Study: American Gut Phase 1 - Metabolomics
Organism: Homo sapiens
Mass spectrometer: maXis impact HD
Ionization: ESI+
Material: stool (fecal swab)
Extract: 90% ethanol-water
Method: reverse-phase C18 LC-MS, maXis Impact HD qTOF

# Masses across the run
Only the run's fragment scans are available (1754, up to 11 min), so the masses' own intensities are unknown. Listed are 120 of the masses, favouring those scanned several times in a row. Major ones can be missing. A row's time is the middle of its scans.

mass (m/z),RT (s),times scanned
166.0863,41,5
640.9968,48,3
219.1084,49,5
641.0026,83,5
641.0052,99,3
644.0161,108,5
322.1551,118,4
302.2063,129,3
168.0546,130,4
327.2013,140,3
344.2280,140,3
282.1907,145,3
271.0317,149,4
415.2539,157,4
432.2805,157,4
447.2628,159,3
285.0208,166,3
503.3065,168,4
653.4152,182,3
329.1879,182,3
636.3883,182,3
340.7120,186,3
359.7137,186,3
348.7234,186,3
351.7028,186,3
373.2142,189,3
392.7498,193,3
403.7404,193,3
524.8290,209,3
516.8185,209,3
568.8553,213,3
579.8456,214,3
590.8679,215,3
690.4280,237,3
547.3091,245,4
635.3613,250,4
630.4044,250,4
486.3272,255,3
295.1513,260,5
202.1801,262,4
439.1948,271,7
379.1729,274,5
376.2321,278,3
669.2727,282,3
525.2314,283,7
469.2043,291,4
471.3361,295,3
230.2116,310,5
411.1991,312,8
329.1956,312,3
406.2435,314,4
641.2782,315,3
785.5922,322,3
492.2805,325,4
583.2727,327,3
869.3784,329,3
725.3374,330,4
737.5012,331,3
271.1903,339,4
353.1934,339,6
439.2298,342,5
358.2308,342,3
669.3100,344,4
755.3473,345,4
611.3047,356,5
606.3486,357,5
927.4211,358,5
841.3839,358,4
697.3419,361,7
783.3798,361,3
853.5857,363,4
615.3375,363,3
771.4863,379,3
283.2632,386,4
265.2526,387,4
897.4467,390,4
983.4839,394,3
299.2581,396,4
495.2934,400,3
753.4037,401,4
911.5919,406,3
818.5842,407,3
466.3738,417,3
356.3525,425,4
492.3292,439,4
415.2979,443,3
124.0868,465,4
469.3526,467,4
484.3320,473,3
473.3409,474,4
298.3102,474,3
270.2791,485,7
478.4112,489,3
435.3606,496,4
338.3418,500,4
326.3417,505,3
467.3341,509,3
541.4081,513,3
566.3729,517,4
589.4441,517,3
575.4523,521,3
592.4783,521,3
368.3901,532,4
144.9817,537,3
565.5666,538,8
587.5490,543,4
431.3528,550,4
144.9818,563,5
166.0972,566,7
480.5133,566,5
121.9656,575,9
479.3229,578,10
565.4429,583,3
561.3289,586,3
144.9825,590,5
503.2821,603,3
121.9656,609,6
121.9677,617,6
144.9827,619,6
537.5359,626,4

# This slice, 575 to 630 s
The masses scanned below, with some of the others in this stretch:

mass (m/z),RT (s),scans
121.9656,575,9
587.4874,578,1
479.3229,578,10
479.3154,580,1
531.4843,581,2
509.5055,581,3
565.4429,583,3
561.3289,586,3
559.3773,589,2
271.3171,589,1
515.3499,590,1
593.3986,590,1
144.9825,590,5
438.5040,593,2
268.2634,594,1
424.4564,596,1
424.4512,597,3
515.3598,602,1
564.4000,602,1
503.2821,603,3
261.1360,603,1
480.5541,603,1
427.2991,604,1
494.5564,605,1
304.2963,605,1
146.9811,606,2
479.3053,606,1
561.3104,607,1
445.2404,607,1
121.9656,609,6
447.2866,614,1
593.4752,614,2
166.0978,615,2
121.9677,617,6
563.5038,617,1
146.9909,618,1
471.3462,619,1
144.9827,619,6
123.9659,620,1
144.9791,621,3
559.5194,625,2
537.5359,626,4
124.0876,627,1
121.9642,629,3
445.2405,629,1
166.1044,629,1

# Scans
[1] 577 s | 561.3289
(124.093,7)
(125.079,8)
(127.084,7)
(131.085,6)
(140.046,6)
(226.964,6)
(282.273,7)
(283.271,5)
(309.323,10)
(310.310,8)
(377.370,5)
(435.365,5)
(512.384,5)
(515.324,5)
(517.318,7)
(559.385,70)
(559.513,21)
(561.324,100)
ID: By mass alone: 131.085 C10H11+.

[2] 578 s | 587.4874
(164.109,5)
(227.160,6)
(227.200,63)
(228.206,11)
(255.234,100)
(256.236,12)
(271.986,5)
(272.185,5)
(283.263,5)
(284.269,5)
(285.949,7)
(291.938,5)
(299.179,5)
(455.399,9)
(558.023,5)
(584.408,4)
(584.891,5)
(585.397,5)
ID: Ion formula probably C34H67O7+. A better scan would help confirm this.

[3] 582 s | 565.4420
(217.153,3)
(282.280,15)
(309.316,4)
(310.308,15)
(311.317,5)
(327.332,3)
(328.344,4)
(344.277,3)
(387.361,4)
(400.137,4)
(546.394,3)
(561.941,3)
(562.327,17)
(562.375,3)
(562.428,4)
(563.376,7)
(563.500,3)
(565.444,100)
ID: Ion formula probably C32H62NaO6+. This ion alone may not settle the call.

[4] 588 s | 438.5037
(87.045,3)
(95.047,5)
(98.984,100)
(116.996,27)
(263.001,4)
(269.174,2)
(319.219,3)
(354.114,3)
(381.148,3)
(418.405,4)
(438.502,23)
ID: Likely inorganic or metal-containing ion. Confidence 0.80.

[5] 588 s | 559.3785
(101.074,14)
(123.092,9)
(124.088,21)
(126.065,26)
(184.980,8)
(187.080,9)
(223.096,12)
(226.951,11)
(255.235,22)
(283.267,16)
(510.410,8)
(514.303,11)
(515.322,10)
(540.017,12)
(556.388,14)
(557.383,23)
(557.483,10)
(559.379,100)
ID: By mass alone: 126.065 C5H8N3O+, 123.092 C7H11N2+.

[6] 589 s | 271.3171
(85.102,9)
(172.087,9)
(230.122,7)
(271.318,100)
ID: Ion formula probably C18H40N+. What was isolated is the M+1 isotope of that ion.

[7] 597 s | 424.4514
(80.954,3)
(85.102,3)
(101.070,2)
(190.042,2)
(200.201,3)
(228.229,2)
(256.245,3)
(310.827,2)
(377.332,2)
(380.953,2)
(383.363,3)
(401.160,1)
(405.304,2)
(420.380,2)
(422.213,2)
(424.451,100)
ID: Ion formula probably C28H58NO+. A better scan would help confirm this.

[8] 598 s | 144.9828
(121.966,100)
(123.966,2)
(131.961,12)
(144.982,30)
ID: Likely inorganic or metal-containing ion. Confidence 0.80.

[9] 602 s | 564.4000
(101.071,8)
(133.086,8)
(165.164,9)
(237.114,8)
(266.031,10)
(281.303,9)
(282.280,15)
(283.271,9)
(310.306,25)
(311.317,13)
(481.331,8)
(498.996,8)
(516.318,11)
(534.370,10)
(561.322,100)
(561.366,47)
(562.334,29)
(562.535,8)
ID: By mass alone: 165.164 C12H21+, 101.071 C4H9N2O+.

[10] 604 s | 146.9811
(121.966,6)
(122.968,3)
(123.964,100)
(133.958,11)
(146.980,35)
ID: Likely inorganic or metal-containing ion. Confidence 0.80.

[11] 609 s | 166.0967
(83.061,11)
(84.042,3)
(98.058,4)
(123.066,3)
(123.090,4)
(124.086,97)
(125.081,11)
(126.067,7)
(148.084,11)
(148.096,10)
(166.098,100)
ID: Ion C8H12N3O+, likely [M+H]+ of C8H11N3O; structure open. A better scan would help confirm this. Confidence 0.89.

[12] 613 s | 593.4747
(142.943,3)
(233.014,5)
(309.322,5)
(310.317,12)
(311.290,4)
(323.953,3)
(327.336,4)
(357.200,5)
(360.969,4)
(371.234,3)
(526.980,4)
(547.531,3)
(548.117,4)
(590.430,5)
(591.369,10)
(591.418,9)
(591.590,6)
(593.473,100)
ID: Ion formula probably C36H65O6+. A better scan would help confirm this.

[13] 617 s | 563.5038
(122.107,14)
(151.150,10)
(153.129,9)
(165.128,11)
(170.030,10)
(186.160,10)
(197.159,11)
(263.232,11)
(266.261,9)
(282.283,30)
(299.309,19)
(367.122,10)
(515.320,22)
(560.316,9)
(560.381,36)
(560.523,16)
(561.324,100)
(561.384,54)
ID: Ion formula probably C36H67O4+. A better scan would help confirm this. Much of the strong signal is not assigned to this ion.

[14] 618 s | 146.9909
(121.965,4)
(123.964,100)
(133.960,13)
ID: Likely inorganic or metal-containing ion. Confidence 0.80.

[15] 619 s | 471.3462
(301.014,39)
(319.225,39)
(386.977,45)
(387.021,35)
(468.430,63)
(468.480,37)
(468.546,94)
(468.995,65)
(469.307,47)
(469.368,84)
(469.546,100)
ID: Ion formula probably C30H47O4+. A better scan would help confirm this.

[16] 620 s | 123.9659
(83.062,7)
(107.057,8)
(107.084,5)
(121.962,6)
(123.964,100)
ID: Likely inorganic or metal-containing ion. A better scan would help confirm this. Confidence 0.71.

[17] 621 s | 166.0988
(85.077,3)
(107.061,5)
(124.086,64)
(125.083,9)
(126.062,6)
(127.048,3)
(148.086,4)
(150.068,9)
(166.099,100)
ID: Unknown.

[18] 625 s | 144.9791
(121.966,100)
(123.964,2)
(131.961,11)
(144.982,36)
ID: Likely inorganic or metal-containing ion. A better scan would help confirm this. Confidence 0.54.

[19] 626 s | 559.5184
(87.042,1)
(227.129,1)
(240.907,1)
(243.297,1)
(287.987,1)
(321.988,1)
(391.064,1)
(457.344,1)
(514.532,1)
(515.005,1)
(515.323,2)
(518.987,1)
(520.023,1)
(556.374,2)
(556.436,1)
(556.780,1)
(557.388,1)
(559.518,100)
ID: The ion is C34H68N2NaO2+. This ion alone may not settle the call.

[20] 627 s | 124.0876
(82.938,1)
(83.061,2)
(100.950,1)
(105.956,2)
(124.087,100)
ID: Ion formula probably C6H10N3+. A better scan would help confirm this.

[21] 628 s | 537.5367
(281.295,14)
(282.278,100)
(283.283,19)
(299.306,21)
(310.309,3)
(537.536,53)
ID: [M+H]+ of C34H68N2O2; a weak lead is N-[2-(hexadecanoylamino)ethyl]hexadecanamide, CCCCCCCCCCCCCCCC(=O)NCCNC(=O)CCCCCCCCCCCCCCC or something close to it. Confidence 0.68.

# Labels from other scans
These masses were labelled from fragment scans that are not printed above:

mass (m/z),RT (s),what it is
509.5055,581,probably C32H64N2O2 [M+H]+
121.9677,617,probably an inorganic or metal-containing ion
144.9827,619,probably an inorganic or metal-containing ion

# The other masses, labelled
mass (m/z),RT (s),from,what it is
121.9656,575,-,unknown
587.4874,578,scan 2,tentatively C34H67O7+
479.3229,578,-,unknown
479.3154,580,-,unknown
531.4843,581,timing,probably [M+Na]+ of the molecule that gives 509.5055 (C32H64N2O2)
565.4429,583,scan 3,tentatively C32H62NaO6+
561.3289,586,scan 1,unknown
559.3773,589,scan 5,unknown
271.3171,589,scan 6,perhaps an isotope peak of C18H40N+
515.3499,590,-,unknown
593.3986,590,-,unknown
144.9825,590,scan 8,probably an inorganic or metal-containing ion
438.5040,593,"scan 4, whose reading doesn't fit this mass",unknown
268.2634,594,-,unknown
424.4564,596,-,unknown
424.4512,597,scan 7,tentatively C28H58NO+
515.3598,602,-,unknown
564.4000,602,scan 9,unknown
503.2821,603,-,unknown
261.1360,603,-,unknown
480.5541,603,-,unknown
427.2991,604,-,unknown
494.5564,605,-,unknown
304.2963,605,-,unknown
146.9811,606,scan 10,probably an inorganic or metal-containing ion
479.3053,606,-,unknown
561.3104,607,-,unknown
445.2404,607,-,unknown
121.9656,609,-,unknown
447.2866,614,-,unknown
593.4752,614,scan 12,tentatively C36H65O6+
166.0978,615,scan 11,probably C8H11N3O [M+H]+
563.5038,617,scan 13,tentatively C36H67O4+ (the spectrum may be mixed)
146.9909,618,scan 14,probably an inorganic or metal-containing ion
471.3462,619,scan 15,tentatively C30H47O4+
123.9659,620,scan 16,probably an inorganic or metal-containing ion
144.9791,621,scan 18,probably an inorganic or metal-containing ion
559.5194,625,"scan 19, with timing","probably [M+Na]+ of the molecule that gives 537.5359 (tentatively N-[2-(hexadecanoylamino)ethyl]hexadecanamide or an isomer), usually a lab contaminant"
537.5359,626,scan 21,"tentatively N-[2-(hexadecanoylamino)ethyl]hexadecanamide or an isomer, C34H68N2O2 [M+H]+, usually a lab contaminant"
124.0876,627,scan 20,tentatively C6H10N3+
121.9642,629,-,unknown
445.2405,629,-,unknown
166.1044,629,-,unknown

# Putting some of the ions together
- At 581 s, 2 masses probably come from one molecule, C32H64N2O2: 509.5055 [M+H]+ and 531.4843 [M+Na]+.
- At 626 s, 2 masses probably come from one molecule, tentatively N-[2-(hexadecanoylamino)ethyl]hexadecanamide or an isomer (C34H68N2O2), usually a lab contaminant: 537.5359 [M+H]+ and 559.5194 [M+Na]+.